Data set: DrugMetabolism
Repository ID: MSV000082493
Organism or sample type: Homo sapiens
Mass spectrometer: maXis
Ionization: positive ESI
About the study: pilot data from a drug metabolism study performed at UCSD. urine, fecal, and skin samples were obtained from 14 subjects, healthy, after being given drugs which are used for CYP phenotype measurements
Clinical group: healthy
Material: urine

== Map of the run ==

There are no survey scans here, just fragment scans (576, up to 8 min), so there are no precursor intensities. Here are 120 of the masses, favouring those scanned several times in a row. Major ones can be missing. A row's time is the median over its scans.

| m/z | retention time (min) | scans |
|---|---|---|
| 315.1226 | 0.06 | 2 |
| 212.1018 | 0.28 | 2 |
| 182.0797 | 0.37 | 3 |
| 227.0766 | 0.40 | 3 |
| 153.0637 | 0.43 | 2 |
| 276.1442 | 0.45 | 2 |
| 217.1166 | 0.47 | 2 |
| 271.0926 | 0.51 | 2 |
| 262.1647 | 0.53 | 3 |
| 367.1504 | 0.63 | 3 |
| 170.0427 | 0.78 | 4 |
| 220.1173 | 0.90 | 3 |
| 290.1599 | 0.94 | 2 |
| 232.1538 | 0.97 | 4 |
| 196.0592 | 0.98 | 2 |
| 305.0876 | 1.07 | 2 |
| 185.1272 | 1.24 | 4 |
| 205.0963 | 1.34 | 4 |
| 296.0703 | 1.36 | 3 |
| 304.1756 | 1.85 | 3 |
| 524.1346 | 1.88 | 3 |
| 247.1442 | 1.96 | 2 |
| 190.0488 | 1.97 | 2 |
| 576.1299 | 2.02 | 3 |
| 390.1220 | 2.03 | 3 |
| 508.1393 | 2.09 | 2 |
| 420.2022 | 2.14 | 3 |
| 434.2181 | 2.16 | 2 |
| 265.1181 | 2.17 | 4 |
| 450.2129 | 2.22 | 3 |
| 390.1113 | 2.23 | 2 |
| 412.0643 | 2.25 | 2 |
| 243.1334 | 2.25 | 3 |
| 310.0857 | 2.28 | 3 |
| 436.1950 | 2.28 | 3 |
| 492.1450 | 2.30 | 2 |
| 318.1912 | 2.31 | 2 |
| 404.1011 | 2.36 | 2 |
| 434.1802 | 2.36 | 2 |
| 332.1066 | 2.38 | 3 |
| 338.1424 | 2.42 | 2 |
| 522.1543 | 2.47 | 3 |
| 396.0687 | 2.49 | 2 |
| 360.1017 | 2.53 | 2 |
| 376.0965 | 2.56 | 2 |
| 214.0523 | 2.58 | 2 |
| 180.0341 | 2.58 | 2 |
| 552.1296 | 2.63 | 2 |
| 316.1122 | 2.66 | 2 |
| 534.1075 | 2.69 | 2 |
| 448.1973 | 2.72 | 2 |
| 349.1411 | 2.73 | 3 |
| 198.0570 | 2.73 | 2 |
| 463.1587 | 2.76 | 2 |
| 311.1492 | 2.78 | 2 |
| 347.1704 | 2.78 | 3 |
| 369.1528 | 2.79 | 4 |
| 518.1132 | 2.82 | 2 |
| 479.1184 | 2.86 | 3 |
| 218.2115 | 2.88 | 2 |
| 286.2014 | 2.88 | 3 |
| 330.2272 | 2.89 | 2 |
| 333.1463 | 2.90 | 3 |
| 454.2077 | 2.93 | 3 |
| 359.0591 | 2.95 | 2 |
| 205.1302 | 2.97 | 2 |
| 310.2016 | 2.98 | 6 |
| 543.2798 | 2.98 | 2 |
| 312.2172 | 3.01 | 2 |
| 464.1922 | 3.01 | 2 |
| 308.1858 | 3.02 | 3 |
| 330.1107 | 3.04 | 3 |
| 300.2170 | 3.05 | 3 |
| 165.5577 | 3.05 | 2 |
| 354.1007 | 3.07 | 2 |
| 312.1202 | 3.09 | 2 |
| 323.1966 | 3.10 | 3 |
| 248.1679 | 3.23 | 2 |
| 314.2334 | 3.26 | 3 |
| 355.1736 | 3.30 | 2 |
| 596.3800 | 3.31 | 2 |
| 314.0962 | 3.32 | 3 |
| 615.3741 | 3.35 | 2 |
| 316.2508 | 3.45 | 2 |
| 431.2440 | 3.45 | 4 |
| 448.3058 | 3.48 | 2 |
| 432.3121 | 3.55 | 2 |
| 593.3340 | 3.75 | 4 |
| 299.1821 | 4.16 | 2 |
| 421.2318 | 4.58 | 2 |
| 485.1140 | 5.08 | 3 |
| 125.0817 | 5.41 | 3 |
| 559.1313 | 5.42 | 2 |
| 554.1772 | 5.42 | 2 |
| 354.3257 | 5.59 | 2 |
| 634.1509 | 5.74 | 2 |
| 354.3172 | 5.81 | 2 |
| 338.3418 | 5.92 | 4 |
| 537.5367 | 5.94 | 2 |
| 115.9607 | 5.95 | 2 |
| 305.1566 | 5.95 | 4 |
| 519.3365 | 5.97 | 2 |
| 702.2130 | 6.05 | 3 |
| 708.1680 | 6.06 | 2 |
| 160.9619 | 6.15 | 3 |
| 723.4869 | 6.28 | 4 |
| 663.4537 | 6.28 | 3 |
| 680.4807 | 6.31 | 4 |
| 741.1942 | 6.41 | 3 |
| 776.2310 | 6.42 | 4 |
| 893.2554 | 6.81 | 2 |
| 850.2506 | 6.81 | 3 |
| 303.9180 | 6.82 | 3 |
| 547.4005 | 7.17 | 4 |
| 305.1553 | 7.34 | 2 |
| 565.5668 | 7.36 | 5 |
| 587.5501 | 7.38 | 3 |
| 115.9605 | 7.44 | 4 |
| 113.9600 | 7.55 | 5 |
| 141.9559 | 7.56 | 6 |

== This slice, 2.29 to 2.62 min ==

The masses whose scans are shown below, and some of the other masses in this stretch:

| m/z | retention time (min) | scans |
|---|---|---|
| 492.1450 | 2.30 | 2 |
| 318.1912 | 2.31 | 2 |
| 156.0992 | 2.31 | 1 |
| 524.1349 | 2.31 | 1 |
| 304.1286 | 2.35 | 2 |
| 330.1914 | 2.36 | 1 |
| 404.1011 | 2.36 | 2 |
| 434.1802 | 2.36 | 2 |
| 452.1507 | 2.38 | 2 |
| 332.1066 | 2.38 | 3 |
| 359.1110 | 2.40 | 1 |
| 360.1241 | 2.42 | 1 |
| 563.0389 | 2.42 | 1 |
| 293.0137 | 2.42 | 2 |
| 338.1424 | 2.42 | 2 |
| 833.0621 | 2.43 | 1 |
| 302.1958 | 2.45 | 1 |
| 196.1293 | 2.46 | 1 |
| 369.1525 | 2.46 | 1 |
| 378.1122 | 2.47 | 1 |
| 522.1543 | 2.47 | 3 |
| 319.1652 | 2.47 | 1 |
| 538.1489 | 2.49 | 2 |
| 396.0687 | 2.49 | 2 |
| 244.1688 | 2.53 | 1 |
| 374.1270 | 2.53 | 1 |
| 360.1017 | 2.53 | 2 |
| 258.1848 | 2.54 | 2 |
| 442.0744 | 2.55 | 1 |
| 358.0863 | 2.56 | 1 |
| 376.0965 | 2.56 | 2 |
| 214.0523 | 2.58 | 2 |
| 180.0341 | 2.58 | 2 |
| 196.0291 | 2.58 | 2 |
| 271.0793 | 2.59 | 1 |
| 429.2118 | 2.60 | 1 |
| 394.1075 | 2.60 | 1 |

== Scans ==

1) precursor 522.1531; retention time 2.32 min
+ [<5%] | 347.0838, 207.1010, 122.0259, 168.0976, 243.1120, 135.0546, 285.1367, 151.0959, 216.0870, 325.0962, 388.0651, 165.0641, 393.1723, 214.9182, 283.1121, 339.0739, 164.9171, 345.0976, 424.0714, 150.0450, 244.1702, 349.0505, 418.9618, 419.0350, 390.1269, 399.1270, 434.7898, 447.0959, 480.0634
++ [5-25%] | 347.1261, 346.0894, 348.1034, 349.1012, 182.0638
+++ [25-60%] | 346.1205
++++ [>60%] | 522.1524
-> Likely formula C23H27N3O9S ([M+H]+, ion C23H28N3O9S+). Class: Organooxygen compounds. This scan alone may not settle the call.
Peaks: m/z 522.1524 C23H28N3O9S+ (precursor); m/z 399.1270 C22H23O5S+ (CH5N3O4 lost); m/z 346.1205 C17H20N3O3S+ (C6H8O6 lost); m/z 243.1120 C14H15N2O2+; m/z 216.0870 C9H14NO5+; m/z 207.1010 C12H15O3+; m/z 168.0976 C4H14N3O4+; m/z 165.0641 C8H9N2O2+; m/z 151.0959 C6H15O4+; m/z 135.0546 C7H7N2O+; m/z 122.0259 C3H8NO2S+

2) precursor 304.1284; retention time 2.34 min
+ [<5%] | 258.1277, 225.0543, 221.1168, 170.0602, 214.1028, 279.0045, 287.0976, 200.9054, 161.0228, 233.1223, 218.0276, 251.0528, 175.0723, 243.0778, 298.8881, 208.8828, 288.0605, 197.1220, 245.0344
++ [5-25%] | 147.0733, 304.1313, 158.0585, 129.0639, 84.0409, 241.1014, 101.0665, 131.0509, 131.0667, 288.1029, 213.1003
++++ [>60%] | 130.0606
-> Tentatively indol-3-ylacetylglutamine, NC(=O)CCC(NC(=O)Cc1c[nH]c2ccccc12)C(=O)O (C15H17N3O4, [M+H]+).
Peaks: m/z 304.1313 C15H18N3O4+ (precursor); m/z 213.1003 C13H13N2O+ (C2H5NO3 lost); m/z 158.0585 C10H8NO+ (C5H10N2O3 lost); m/z 130.0606 C4H8N3O2+ (C11H10O2 lost); m/z 129.0639 C5H9N2O2+ (C10H9NO2 lost)
Chance of each structure for C15H17N3O4 [M+H]+: 0.62 indol-3-ylacetylglutamine, NC(=O)CCC(NC(=O)Cc1c[nH]c2ccccc12)C(=O)O; 0.05 NC(=O)CCC(NC(=O)Cc1cc2ccccc2[nH]1)C(=O)O; 0.33 not listed

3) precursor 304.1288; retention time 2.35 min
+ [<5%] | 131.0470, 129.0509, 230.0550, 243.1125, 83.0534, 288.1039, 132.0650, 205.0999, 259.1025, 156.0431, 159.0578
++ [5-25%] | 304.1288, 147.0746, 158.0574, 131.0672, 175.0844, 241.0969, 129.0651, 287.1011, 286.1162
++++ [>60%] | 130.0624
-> Tentatively indol-3-ylacetylglutamine, NC(=O)CCC(NC(=O)Cc1c[nH]c2ccccc12)C(=O)O (C15H17N3O4, [M+H]+). Class: Carboxylic acids and derivatives.
Peaks: m/z 304.1288 C15H18N3O4+ (precursor); m/z 287.1011 C15H15N2O4+ (NH3 lost); m/z 286.1162 C15H16N3O3+ (H2O lost); m/z 241.0969 C14H13N2O2+ (CH5NO2 lost); m/z 175.0844 C10H11N2O+ (C5H7NO3 lost); m/z 147.0746 C5H11N2O3+ (C10H7NO lost); m/z 129.0651 C5H9N2O2+ (C10H9NO2 lost)
Chance of each structure for C15H17N3O4 [M+H]+: 0.64 indol-3-ylacetylglutamine, NC(=O)CCC(NC(=O)Cc1c[nH]c2ccccc12)C(=O)O; 0.05 NC(=O)CCC(NC(=O)Cc1cc2ccccc2[nH]1)C(=O)O; 0.31 not listed

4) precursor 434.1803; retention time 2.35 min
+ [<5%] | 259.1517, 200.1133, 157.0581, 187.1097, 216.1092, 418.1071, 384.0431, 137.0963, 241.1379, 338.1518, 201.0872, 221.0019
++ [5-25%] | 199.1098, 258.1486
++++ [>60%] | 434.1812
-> Precursor loses C6H8O6 to 258.1486. No formula scored well. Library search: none.

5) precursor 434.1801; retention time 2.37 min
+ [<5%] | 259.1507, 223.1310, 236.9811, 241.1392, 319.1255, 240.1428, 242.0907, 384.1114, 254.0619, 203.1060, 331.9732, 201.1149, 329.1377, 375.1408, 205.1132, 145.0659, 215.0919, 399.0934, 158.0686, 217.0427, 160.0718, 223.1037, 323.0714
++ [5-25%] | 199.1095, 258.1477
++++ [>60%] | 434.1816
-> Best ion formula, uncertain: C22H28NO8+.
Peaks: m/z 434.1816 C22H28NO8+ (precursor); m/z 258.1477 C16H20NO2+ (C6H8O6 lost); m/z 223.1310 C13H19O3+; m/z 203.1060 C13H15O2+; m/z 199.1095 C14H15O+

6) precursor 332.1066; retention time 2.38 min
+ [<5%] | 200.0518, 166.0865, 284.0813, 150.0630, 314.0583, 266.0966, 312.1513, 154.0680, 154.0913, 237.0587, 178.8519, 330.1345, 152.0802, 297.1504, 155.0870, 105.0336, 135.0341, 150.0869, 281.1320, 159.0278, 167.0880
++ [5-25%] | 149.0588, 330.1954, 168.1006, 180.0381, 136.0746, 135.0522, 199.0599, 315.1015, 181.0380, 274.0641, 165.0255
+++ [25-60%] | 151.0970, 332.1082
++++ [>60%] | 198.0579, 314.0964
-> Tentatively COc1c(C)cnc(CS(=O)c2nc3ccc(O)cc3[nH]2)c1C (C16H17N3O3S, [M+H]+).
Peaks: m/z 332.1082 C16H18N3O3S+ (precursor); m/z 314.0964 C16H16N3O2S+ (H2O lost); m/z 274.0641 C13H12N3O2S+ (C3H6O lost); m/z 200.0518 C12H10NS+ (C4H8N2O3 lost); m/z 198.0579 C9H12NO2S+ (C7H6N2O lost); m/z 180.0381 C7H6N3O3+ (C9H12S lost); m/z 168.1006 C9H14NO2+ (C7H4N2OS lost); m/z 149.0588 C9H9O2+ (C7H9N3OS lost); m/z 136.0746 C8H10NO+ (C8H8N2O2S lost)
Chance of each structure for C16H17N3O3S [M+H]+: 0.70 COc1c(C)cnc(CS(=O)c2nc3ccc(O)cc3[nH]2)c1C; 0.03 COc1c(C)cnc(CS(=O)c2nc3c([nH]2)C=CCC3=O)c1C; 0.27 not listed

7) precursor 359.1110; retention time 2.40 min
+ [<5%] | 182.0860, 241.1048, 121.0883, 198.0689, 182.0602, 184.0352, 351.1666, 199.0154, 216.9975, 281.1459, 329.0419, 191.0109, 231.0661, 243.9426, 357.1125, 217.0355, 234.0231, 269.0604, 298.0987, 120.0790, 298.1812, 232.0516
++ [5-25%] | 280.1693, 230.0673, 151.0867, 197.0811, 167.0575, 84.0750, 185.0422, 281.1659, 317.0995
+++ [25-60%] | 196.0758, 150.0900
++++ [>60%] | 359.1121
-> Precursor loses C2H2O to 317.0995, C5H7NO3 to 230.0673. No formula scored well. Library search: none.

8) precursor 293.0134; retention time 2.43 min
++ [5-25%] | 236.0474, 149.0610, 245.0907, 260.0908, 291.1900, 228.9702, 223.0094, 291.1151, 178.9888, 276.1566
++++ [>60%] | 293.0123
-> Ion formula C9H10N4NaO2S2+; adduct and structure open. This ion alone may not settle the call.

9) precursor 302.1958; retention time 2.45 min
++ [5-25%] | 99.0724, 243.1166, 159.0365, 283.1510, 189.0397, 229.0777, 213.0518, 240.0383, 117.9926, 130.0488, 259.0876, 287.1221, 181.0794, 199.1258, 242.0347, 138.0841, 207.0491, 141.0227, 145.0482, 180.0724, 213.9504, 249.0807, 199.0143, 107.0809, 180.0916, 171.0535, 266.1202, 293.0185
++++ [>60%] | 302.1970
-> Best ion formula, uncertain: C15H28NO5+. This scan alone may not settle the call.

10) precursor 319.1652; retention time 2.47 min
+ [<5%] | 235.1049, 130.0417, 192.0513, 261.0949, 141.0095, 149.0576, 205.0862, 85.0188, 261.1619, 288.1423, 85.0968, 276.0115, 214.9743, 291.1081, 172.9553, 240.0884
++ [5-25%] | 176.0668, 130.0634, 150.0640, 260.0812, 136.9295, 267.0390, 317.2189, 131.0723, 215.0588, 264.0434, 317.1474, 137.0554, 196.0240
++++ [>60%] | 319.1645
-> Best ion formula, uncertain: C17H23N2O4+. This scan alone may not settle the call.

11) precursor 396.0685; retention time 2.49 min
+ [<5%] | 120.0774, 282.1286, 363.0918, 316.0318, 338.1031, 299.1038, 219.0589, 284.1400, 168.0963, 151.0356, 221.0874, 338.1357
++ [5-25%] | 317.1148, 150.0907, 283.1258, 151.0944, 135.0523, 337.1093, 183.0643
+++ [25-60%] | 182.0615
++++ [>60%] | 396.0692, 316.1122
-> Likely formula C16H17N3O5S2 ([M+H]+, ion C16H18N3O5S2+).
Peaks: m/z 396.0692 C16H18N3O5S2+ (precursor); m/z 316.1122 C16H18N3O2S+ (SO3 lost); m/z 182.0615 C9H12NOS+; m/z 150.0907 C9H12NO+
Chance of each structure for C16H17N3O5S2 [M+H]+: 0.18 COc1c(C)cnc(CSc2nc3ccc(OS(=O)(=O)O)cc3[nH]2)c1C (in silico); 0.82 not listed

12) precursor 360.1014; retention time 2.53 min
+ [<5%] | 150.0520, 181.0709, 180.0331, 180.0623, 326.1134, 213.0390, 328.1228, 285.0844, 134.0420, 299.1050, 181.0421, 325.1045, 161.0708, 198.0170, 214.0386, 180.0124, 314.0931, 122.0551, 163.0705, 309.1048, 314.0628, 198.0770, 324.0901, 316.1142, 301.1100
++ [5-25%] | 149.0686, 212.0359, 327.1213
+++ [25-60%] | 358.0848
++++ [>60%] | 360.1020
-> Tentatively Omeprazole sulfide 5-carboxylic acid, COc1ccc2nc(SCc3ncc(C(=O)O)c(OC)c3C)[nH]c2c1 (C17H17N3O4S, [M+H]+).
Peaks: m/z 360.1020 C17H18N3O4S+ (precursor); m/z 326.1134 C17H16N3O4+ (H2S lost); m/z 285.0844 C15H13N2O4+ (C2H5NS lost); m/z 212.0359 C9H10NO3S+ (C8H8N2O lost); m/z 180.0331 C5H10NO4S+ (C12H8N2 lost); m/z 150.0520 C3H8N3O4+; m/z 149.0686 C8H9N2O+
Chance of each structure for C17H17N3O4S [M+H]+: 0.65 Omeprazole sulfide 5-carboxylic acid, COc1ccc2nc(SCc3ncc(C(=O)O)c(OC)c3C)[nH]c2c1; 0.05 COC(=O)c1cnc(CSc2nc3ccc(OC)cc3[nH]2)cc1OC (in silico); 0.03 COC(=O)c1c[nH]c(CSc2nc3ccc(OC)cc3[nH]2)c(C)c1=O (in silico); 0.27 not listed

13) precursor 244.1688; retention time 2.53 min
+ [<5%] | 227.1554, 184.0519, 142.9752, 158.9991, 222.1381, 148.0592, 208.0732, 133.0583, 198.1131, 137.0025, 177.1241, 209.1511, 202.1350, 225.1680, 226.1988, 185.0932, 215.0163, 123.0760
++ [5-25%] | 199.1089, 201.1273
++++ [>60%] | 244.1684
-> Ion formula C16H22NO+; adduct and structure open. This scan alone may not settle the call.

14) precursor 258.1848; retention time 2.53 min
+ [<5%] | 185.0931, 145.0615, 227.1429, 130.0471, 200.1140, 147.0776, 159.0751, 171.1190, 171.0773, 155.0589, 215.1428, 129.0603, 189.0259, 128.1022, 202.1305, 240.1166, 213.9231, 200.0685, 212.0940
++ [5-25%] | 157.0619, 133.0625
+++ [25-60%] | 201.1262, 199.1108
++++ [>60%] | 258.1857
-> Ion formula C17H24NO+; adduct and structure open. This scan alone may not settle the call.
Peaks: m/z 258.1857 C17H24NO+ (precursor); m/z 227.1429 C16H19O+ (CH5N lost); m/z 201.1262 C14H17O+ (C3H7N lost); m/z 199.1108 C14H15O+ (C3H9N lost); m/z 133.0625 C9H9O+ (C8H15N lost)

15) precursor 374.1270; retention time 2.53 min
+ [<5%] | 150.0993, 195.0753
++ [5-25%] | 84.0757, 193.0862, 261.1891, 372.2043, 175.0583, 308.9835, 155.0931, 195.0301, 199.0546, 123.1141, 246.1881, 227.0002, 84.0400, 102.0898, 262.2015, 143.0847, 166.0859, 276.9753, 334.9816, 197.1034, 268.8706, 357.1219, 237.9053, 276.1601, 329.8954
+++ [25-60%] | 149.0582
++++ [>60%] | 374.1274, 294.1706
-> Precursor loses SO3 to 294.1706. Tentative formulas, best first: C16H24NO7S+ 0.11. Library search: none.

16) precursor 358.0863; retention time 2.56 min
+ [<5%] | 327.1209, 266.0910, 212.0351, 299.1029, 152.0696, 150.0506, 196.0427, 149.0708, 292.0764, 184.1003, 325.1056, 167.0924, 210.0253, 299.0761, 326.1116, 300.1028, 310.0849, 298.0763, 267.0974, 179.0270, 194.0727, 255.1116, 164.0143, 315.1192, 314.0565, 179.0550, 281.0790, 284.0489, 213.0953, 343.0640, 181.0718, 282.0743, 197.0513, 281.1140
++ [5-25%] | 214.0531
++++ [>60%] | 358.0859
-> Best ion formula, uncertain: C17H16N3O4S+. This scan alone may not settle the call.
Peaks: m/z 358.0859 C17H16N3O4S+ (precursor); m/z 326.1116 C17H16N3O4+ (S lost); m/z 314.0565 C15H12N3O3S+ (C2H4O lost); m/z 299.1029 C16H15N2O4+ (CHNS lost); m/z 292.0764 C13H14N3O3S+ (C4H2O lost); m/z 284.0489 C14H10N3O2S+ (C3H6O2 lost); m/z 282.0743 C16H12NO4+ (CH4N2S lost); m/z 266.0910 C15H12N3O2+ (C2H4O2S lost); m/z 255.1116 C15H15N2O2+ (C2HNO2S lost); m/z 214.0531 C9H12NO3S+ (C8H4N2O lost); m/z 196.0427 C9H10NO2S+ (C8H6N2O2 lost); m/z 194.0727 C9H12N3S+ (C8H4O4 lost); m/z 179.0270 C8H7N2OS+ (C9H9NO3 lost); m/z 164.0143 C8H6NOS+ (C9H10N2O3 lost); m/z 152.0696 C8H10NO2+; m/z 150.0506 C3H8N3O4+; m/z 149.0708 C8H9N2O+

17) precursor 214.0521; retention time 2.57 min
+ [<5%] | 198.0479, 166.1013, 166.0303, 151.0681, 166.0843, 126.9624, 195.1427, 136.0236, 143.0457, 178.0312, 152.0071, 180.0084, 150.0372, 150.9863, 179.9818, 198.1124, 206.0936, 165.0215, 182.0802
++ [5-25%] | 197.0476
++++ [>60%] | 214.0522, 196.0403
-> Best ion formula, uncertain: C9H12NO3S+. This scan alone may not settle the call.
Peaks: m/z 214.0522 C9H12NO3S+ (precursor); m/z 196.0403 C9H10NO2S+ (H2O lost); m/z 166.0843 C9H12NO2+ (OS lost); m/z 166.0303 C8H8NOS+ (CH4O2 lost)

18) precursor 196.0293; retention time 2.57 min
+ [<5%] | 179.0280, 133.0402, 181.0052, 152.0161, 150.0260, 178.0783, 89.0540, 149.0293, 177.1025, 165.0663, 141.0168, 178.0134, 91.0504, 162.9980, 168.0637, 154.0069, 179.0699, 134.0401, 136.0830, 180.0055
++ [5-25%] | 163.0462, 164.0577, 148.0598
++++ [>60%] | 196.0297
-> Reads as calcium adduct ion (CaC2H12N4O2S+).

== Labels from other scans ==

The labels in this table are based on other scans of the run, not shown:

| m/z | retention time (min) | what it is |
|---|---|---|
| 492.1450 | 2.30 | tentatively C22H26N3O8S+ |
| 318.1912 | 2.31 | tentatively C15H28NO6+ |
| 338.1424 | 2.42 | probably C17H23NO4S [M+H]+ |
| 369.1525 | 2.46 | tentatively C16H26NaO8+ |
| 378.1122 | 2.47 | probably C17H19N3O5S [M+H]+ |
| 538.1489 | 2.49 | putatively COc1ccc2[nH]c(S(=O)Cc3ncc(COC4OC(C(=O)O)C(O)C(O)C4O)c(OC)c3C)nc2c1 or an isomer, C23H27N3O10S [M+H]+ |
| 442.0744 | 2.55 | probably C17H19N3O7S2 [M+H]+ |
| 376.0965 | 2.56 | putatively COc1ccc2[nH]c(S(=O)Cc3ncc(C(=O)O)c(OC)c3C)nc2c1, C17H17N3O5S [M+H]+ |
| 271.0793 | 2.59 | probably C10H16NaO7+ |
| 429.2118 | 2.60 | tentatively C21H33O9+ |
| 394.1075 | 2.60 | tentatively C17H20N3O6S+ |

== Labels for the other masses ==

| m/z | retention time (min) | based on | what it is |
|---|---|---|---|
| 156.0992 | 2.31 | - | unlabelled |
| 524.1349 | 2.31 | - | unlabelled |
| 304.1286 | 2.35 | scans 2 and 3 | tentatively indol-3-ylacetylglutamine, C15H17N3O4 [M+H]+ |
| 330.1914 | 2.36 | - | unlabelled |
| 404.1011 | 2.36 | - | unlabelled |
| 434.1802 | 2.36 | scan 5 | tentatively C22H28NO8+ |
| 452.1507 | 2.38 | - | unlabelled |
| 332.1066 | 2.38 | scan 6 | tentatively COc1c(C)cnc(CS(=O)c2nc3ccc(O)cc3[nH]2)c1C, C16H17N3O3S [M+H]+ |
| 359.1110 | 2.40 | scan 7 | unlabelled |
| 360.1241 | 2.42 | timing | probably [M+Na]+ of the molecule that gives 338.1424 (C17H23NO4S) |
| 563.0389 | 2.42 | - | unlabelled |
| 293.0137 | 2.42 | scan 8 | probably C9H10N4NaO2S2+ |
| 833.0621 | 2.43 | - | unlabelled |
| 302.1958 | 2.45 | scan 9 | tentatively C15H28NO5+ |
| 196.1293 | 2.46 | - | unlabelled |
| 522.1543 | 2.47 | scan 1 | probably C23H27N3O9S [M+H]+ |
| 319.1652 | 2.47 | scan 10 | tentatively C17H23N2O4+ |
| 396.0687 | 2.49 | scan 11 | probably C16H17N3O5S2 [M+H]+ |
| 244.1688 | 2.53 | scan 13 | probably C16H22NO+ |
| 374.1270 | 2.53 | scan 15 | unlabelled |
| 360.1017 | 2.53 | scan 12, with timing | tentatively Omeprazole sulfide 5-carboxylic acid, C17H17N3O4S [M+H]+, though it may just be [M+H-H2O]+ of the molecule that gives 378.1122 (C17H19N3O5S) |
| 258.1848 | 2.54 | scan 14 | probably C17H24NO+ |
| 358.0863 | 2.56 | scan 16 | tentatively C17H16N3O4S+ |
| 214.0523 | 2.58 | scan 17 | tentatively C9H12NO3S+ |
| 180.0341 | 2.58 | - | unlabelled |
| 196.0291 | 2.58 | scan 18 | probably a calcium adduct ion |

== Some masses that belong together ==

- At 2.42 min, 2 masses probably come from one molecule, C17H23NO4S: 338.1424 [M+H]+ and 360.1241 [M+Na]+.